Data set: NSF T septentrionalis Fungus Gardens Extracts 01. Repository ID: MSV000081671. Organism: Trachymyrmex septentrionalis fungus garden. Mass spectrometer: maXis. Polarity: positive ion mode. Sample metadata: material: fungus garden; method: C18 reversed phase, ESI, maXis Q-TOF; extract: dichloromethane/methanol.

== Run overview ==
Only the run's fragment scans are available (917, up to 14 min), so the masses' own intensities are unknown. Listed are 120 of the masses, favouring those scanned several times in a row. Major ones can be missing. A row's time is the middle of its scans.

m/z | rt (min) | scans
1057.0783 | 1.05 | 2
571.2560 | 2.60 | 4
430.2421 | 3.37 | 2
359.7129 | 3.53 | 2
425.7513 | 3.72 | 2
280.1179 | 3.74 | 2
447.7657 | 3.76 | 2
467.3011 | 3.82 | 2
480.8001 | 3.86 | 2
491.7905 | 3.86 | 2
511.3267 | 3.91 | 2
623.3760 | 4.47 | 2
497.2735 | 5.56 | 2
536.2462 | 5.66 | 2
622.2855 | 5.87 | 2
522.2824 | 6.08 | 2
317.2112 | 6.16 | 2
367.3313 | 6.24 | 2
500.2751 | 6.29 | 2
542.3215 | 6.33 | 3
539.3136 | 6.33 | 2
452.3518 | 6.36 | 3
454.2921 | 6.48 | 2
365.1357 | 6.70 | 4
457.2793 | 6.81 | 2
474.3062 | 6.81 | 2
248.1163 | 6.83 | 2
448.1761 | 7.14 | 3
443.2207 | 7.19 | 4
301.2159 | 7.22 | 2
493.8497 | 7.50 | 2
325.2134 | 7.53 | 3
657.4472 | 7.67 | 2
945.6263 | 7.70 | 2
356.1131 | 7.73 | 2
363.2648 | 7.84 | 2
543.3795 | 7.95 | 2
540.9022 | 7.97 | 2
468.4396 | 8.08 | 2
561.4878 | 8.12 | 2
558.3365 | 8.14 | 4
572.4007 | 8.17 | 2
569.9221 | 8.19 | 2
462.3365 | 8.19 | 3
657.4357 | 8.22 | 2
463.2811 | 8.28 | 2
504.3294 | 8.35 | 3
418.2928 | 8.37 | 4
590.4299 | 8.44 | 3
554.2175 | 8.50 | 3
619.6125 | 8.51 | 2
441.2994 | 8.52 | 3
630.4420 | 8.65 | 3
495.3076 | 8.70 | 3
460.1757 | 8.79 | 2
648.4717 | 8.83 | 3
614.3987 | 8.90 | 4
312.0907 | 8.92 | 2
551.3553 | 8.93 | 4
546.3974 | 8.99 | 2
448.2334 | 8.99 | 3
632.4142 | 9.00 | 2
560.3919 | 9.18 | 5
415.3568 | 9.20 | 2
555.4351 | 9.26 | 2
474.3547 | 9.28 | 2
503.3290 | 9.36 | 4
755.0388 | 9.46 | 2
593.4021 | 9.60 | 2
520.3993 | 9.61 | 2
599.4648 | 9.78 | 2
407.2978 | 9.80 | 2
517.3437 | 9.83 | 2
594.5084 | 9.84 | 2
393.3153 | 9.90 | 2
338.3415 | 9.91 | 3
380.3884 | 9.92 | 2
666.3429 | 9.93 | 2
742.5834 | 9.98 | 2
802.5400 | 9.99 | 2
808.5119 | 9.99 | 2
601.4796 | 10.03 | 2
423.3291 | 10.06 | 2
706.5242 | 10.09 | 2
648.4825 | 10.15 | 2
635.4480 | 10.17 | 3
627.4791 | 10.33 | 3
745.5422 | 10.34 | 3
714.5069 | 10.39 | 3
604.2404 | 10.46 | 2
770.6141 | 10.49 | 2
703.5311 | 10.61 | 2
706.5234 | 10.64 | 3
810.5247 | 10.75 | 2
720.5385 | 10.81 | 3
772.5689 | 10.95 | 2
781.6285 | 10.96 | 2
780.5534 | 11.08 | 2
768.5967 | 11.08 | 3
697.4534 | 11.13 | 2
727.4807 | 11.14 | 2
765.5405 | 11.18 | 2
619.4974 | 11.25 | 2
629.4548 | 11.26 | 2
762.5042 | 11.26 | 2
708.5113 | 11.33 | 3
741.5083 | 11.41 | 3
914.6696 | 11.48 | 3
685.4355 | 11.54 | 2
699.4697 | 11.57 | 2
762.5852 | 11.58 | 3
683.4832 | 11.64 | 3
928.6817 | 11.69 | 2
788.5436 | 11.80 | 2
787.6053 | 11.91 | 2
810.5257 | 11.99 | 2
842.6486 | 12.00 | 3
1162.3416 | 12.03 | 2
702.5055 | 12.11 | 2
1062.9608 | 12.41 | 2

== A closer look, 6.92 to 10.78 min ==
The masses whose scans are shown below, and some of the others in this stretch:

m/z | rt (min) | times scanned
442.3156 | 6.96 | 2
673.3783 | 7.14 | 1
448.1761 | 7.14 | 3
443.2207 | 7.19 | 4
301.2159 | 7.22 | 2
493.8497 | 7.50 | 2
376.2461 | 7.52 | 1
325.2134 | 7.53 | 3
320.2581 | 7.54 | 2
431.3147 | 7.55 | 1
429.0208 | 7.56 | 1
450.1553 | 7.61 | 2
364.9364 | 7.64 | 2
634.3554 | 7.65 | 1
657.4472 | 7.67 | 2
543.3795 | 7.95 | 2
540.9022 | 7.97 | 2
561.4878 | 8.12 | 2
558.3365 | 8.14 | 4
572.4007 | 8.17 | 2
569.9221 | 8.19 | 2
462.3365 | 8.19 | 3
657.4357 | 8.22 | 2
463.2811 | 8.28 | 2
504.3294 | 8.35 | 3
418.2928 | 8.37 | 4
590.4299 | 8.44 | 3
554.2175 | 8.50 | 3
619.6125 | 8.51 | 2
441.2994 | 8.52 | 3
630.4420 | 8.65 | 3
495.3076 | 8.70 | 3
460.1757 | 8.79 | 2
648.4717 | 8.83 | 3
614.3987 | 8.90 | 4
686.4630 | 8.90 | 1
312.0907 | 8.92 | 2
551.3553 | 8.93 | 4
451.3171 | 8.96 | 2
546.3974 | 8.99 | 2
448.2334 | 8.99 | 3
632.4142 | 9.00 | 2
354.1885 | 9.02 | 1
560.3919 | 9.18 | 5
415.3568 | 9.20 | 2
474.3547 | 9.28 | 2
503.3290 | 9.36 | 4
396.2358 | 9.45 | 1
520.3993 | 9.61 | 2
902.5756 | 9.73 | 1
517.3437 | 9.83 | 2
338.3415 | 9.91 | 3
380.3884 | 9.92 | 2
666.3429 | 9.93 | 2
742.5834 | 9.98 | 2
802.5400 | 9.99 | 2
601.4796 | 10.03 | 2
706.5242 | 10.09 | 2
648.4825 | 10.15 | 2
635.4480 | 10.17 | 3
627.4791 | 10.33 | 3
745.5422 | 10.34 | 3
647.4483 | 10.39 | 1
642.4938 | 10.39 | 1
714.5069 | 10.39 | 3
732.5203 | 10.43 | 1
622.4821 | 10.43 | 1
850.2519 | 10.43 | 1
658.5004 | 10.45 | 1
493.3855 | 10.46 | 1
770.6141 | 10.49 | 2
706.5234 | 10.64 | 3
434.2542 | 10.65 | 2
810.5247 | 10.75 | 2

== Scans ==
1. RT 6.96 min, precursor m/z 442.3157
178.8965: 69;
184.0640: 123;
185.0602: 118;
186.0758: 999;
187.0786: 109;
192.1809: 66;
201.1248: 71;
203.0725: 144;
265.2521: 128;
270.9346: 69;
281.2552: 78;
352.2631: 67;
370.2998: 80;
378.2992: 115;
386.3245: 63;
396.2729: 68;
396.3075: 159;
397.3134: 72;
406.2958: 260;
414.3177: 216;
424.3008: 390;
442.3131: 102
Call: Composition C24H44NO6+; not identified further. Estimated probability 0.91.
Assigned peaks:
185.0602 = C12H9O2+
186.0758 = C8H12NO4+
265.2521 = C18H33O+
352.2631 = C24H34NO+
378.2992 = C23H40NO3+ (loss of CH2O2 + H2O)
386.3245 = C22H44NO4+ (loss of C2O2)
396.2729 = C22H38NO5+ (loss of C2H6O)
406.2958 = C24H40NO4+ (loss of 2 H2O)
442.3131 = C24H44NO6+ (precursor)

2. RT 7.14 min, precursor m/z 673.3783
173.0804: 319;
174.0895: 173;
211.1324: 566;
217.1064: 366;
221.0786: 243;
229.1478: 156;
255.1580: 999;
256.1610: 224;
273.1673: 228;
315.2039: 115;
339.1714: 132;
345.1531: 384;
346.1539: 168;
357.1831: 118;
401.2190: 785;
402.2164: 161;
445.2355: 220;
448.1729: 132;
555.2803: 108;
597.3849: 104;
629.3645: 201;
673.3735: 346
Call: Composition C34H57O13+; not identified further. Another ion of the same compound would help confirm this. Estimated probability 0.93.
Assigned peaks:
173.0804 = C8H13O4+
211.1324 = C12H19O3+
217.1064 = C10H17O5+
255.1580 = C14H23O4+
345.1531 = C16H25O8+
357.1831 = C25H25O2+
555.2803 = C28H43O11+
673.3735 = C34H57O13+ (precursor)

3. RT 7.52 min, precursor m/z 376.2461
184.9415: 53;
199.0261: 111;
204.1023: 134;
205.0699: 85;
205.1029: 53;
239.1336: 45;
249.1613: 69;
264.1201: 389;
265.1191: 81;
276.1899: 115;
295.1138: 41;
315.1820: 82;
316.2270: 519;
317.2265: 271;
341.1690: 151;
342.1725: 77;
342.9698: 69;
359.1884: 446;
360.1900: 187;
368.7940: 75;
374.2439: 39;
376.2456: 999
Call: Ion formula probably C20H35NNaO4+. This scan alone may not settle the call.

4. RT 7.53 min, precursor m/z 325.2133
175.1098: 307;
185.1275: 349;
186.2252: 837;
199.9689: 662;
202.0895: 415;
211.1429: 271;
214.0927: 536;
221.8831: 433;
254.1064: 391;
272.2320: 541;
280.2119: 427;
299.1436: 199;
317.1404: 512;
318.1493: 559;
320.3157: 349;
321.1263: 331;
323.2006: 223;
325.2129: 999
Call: Composition C20H30NaO2+; not identified further. Another ion of the same compound would help confirm this. Much of the strong signal is not assigned to this ion.

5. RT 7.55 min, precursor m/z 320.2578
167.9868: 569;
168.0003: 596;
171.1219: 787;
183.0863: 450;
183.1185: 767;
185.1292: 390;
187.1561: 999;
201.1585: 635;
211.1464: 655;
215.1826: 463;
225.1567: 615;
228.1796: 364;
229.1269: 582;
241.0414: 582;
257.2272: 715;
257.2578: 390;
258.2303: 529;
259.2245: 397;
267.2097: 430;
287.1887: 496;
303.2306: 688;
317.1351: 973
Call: Composition C20H34NO2+; not identified further. Much of the strong signal is not assigned to this ion.

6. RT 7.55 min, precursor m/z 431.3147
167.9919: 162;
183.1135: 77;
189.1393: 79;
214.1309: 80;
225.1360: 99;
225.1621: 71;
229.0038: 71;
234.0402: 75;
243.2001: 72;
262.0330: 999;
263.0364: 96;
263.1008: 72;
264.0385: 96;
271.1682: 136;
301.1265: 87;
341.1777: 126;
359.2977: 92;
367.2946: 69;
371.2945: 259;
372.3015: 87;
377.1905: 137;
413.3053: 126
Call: Composition C27H43O4+; not identified further. This scan alone may not settle the call. Much of the strong signal is not assigned to this ion.

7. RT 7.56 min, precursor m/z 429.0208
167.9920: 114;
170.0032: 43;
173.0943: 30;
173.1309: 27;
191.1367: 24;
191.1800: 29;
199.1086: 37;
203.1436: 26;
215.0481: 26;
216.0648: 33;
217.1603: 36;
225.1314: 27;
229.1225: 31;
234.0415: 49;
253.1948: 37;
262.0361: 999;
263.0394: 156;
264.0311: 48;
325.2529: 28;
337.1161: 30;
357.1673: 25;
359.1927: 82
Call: Tentative formulas, best first: C10H15N4O11P2+ 0.44.

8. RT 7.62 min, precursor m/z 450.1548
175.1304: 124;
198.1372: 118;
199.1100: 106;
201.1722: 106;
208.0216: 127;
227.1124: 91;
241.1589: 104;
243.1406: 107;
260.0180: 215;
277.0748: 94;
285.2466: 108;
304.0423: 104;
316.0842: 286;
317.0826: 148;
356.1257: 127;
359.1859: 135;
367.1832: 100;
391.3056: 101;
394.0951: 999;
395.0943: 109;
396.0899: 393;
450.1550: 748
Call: Ion formula probably C26H28NO2S2+. This scan alone may not settle the call.

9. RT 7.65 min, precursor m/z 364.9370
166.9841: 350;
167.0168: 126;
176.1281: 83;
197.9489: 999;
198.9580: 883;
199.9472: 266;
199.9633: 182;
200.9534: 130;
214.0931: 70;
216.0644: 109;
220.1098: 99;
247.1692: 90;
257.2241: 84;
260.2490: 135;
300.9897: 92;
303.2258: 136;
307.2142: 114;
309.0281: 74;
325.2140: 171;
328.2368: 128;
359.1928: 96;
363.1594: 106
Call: Likely inorganic or metal-containing ion. Estimated probability 0.80.

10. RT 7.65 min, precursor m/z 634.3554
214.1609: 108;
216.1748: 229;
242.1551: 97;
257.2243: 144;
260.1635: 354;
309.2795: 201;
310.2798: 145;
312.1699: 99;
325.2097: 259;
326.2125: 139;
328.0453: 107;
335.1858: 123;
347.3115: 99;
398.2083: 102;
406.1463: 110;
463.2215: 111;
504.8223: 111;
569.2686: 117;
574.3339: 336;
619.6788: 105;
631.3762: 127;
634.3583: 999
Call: Ion formula probably C30H48N7O8+. This spectrum alone may not be enough to confirm it. Estimated probability 0.52.
Assigned peaks:
216.1748 = C15H22N+
260.1635 = C16H22NO2+
309.2795 = C20H37O2+
312.1699 = C18H22N3O2+
326.2125 = C21H28NO2+
347.3115 = C16H39N6O2+
406.1463 = C16H20N7O6+
463.2215 = C27H31N2O5+
574.3339 = C28H44N7O6+ (loss of C2H4O2)
634.3583 = C30H48N7O8+ (precursor)

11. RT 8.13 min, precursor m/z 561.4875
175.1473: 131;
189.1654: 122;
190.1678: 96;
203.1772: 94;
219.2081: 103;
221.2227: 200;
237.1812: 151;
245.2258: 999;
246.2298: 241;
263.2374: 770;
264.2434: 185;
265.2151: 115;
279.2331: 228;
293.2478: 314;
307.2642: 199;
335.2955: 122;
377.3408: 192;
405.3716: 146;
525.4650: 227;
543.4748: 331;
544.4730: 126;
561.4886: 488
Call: Composition C36H65O4+; not identified further. Estimated probability 1.00.
Assigned peaks:
175.1473 = C13H19+
245.2258 = C18H29+
263.2374 = C18H31O+
265.2151 = C17H29O2+
293.2478 = C19H33O2+
307.2642 = C20H35O2+
335.2955 = C22H39O2+
377.3408 = C25H45O2+
405.3716 = C27H49O2+
525.4650 = C36H61O2+ (loss of 2 H2O)
543.4748 = C36H63O3+ (loss of H2O)
561.4886 = C36H65O4+ (precursor)

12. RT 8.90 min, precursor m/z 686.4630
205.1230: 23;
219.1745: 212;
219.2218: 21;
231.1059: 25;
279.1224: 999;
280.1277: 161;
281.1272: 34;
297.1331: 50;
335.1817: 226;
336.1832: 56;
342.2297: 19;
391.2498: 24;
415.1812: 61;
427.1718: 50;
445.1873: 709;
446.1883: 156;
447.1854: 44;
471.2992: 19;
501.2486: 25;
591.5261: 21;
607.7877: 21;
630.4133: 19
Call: C40H64NO8+; most likely C40H60O8 as [M+NH4]+. No structure assigned. Estimated probability 0.90.
Assigned peaks:
219.1745 = C15H23O+
279.1224 = C15H19O5+
297.1331 = C15H21O6+
445.1873 = C24H29O8+
Chance of each structure for C40H60O8 [M+NH4]+:
CC(COC=O)(COC(=O)CCc1cc(C(C)(C)C)c(O)c(C(C)(C)C)c1)COC(=O)CCc1cc(C(C)(C)C)c(O)c(C(C)(C)C)c1 (8%)
CC(C)(C)c1cc(CCC(=O)OCC2(COC(=O)CCc3cc(C(C)(C)C)c(O)c(C(C)(C)C)c3)COCOC2)cc(C(C)(C)C)c1O (in silico) (4%)
not listed (88%)

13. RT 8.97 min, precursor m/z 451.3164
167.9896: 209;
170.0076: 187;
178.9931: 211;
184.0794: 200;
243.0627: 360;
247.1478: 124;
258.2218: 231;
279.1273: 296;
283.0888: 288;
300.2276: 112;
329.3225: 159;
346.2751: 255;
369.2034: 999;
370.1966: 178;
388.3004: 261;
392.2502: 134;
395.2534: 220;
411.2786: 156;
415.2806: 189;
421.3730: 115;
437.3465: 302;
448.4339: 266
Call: Neutral losses: C4H8 to 395.2534.

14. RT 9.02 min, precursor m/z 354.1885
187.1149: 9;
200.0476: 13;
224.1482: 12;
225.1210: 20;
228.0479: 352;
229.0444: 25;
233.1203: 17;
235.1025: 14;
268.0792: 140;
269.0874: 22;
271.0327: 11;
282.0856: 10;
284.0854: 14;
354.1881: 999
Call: Ion formula probably C22H28NOS+. Estimated probability 0.61.
Assigned peaks:
228.0479 = C13H10NOS+
268.0792 = C16H14NOS+ (loss of C6H14)
354.1881 = C22H28NOS+ (precursor)

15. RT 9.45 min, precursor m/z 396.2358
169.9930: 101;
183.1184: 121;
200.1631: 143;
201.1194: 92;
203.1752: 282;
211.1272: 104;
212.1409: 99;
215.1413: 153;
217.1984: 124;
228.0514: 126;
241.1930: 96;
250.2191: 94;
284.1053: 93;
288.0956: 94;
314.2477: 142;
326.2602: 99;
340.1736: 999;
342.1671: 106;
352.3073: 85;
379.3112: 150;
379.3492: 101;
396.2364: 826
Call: Neutral losses: C4H8 to 340.1736.

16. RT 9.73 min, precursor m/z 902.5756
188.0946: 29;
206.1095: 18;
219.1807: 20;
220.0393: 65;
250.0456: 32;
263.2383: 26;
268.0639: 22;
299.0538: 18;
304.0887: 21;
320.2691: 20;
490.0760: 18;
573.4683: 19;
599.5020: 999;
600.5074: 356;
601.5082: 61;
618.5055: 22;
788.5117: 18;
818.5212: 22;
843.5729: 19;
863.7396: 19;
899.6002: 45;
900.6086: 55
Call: Composition C47H85NO13P+; not identified further. Estimated probability 0.98.
Assigned peaks:
599.5020 = C39H67O4+

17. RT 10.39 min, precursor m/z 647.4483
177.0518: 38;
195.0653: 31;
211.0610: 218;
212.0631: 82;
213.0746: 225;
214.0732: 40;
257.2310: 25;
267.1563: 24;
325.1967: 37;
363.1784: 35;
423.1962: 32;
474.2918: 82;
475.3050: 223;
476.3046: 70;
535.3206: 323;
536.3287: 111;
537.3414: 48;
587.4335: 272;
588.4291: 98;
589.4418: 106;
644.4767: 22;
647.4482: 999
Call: Ion formula probably C36H64NaO8+. This scan alone may not settle the call.

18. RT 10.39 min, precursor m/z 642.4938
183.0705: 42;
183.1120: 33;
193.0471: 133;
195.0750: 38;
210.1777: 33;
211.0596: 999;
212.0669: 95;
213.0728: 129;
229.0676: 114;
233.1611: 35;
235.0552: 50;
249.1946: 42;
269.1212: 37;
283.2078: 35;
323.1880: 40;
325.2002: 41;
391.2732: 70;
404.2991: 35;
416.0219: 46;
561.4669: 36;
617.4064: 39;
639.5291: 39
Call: Ion formula probably C36H68NO8+. Another ion of the same compound would help confirm this. Estimated probability 0.68.
Assigned peaks:
211.0596 = C10H11O5+
325.2002 = C18H29O5+

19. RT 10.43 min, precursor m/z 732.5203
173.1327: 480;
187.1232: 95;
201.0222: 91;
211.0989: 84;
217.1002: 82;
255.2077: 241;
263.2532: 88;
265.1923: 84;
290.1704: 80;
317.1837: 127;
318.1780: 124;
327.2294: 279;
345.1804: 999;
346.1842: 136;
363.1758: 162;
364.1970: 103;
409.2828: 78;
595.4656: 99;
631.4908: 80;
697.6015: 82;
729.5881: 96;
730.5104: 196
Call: Composition C46H70NO6+; not identified further. This scan alone may not settle the call. Much of the strong signal is not assigned to this ion.

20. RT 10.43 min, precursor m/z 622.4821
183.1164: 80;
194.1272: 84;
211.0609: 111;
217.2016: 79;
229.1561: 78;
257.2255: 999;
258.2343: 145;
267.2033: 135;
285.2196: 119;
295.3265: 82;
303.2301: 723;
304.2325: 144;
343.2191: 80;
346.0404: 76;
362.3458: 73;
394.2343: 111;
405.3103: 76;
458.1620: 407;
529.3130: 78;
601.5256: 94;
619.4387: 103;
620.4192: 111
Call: Ion formula probably C40H64NO4+. Estimated probability 0.64.
Assigned peaks:
183.1164 = C14H15+
257.2255 = C19H29+
258.2343 = C19H30+•
303.2301 = C20H31O2+

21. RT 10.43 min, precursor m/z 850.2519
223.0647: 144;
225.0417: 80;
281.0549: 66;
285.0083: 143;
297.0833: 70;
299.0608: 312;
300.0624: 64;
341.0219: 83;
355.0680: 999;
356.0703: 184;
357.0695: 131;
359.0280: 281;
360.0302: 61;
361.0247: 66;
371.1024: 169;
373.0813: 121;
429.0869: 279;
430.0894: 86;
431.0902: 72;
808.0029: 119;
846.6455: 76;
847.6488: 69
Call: Likely siloxane background ion. Estimated probability 0.95.

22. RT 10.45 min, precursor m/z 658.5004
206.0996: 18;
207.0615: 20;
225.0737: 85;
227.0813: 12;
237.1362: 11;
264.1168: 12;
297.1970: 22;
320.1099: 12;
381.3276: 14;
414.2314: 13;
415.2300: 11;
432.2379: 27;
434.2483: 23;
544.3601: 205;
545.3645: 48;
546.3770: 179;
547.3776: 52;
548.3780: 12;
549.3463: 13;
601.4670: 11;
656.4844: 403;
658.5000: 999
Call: Ion formula probably C38H69NNaO6+. Another ion of the same compound would help confirm this.

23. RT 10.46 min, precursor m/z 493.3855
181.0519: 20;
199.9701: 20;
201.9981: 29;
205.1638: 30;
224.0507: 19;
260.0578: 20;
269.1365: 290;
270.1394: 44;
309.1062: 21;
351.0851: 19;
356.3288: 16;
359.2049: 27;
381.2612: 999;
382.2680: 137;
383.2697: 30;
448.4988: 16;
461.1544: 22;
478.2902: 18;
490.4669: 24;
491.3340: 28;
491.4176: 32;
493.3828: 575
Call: Unassigned.

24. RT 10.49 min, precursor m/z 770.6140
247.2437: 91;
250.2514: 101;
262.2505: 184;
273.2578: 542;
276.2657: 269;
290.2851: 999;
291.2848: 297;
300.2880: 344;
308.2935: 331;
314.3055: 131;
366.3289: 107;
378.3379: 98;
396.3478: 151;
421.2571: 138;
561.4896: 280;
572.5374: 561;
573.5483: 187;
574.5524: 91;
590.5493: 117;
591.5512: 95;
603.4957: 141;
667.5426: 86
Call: C44H84NO9+; most likely C44H83NO9 as [M+H]+. No structure assigned. Estimated probability 0.76.
Assigned peaks:
273.2578 = C20H33+
290.2851 = C20H36N+
300.2880 = C18H38NO2+
308.2935 = C20H38NO+
314.3055 = C19H40NO2+
366.3289 = C27H42+•
378.3379 = C24H44NO2+
396.3478 = C24H46NO3+
421.2571 = C24H37O6+
561.4896 = C36H65O4+
573.5483 = C38H71NO2+•
590.5493 = C38H72NO3+
591.5512 = C42H71O+

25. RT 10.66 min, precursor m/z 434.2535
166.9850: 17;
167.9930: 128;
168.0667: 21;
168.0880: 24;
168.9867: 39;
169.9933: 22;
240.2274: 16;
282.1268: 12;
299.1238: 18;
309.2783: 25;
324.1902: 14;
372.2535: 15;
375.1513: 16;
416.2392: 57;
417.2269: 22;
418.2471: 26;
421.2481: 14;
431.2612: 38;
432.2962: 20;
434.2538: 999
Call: Ion formula probably C24H36NO6+. This scan alone may not settle the call.

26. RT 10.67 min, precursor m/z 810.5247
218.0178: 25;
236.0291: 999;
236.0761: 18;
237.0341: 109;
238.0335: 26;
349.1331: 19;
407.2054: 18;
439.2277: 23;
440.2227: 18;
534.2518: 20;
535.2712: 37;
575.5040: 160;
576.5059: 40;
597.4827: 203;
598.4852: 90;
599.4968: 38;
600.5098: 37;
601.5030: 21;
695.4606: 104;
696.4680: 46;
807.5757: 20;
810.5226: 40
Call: C42H78NNaO10P+; most likely C42H78NO10P as [M+Na]+. No structure assigned. Estimated probability 0.91.
Assigned peaks:
236.0291 = C5H12NNaO6P+
575.5040 = C37H67O4+
810.5226 = C42H78NNaO10P+ (precursor)

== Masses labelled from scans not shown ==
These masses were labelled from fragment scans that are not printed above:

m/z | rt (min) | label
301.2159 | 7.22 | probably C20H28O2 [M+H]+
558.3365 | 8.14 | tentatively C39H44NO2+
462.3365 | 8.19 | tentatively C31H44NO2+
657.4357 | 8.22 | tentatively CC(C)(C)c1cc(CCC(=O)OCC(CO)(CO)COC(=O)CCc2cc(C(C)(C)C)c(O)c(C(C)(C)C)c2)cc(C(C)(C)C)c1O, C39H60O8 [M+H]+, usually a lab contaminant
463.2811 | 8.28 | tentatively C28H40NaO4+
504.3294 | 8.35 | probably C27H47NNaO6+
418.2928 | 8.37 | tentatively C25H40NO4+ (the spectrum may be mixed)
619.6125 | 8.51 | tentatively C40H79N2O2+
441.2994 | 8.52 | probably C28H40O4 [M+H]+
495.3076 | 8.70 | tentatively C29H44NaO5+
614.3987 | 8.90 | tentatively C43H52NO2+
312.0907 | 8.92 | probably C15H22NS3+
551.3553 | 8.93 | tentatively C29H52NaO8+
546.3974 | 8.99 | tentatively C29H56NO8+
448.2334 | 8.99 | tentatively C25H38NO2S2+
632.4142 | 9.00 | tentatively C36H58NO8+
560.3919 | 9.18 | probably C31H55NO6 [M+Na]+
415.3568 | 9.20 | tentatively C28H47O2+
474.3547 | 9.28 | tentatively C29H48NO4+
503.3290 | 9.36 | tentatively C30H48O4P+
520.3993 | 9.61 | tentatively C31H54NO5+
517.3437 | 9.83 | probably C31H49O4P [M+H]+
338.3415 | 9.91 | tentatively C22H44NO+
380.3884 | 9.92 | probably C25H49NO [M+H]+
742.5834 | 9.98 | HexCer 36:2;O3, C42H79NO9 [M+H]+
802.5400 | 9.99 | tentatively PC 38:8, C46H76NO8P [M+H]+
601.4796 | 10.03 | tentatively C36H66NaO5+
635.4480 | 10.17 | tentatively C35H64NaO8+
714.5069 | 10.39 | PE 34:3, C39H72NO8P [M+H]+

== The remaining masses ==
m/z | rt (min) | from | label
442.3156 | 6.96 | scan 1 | C24H44NO6+
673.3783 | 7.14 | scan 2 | probably C34H57O13+
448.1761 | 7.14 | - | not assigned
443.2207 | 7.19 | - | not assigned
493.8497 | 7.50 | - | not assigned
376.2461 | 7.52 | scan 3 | tentatively C20H35NNaO4+
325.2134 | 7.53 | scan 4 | probably C20H30NaO2+ (the spectrum may be mixed)
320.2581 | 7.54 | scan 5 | probably C20H34NO2+ (the spectrum may be mixed)
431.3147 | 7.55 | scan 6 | probably C27H43O4+ (the spectrum may be mixed)
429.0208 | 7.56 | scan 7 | not assigned
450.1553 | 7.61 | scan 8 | tentatively C26H28NO2S2+
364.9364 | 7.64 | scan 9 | probably an inorganic or metal-containing ion
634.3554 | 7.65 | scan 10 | tentatively C30H48N7O8+
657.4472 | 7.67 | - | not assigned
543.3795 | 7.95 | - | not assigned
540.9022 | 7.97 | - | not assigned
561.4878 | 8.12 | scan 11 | C36H65O4+
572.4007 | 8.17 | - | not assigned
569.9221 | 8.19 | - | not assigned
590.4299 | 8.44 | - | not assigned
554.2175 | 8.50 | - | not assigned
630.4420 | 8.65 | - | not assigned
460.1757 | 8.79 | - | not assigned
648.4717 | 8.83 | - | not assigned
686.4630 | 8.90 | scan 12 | probably C40H60O8 [M+NH4]+
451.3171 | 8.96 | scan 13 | not assigned
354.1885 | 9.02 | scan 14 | tentatively C22H28NOS+
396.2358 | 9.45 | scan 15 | not assigned
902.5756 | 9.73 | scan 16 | C47H85NO13P+
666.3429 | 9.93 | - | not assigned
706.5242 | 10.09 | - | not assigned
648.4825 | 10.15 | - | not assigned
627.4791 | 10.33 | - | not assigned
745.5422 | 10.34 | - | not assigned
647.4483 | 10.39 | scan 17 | tentatively C36H64NaO8+
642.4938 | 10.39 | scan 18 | tentatively C36H68NO8+
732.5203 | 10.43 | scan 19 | probably C46H70NO6+ (the spectrum may be mixed)
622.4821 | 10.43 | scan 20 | tentatively C40H64NO4+
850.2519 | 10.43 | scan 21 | probably a siloxane background ion
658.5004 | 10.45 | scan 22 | tentatively C38H69NNaO6+
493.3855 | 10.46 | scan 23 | not assigned
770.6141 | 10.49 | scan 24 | probably C44H83NO9 [M+H]+
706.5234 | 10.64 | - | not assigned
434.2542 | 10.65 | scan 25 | tentatively C24H36NO6+
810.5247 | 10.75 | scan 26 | probably C42H78NO10P [M+Na]+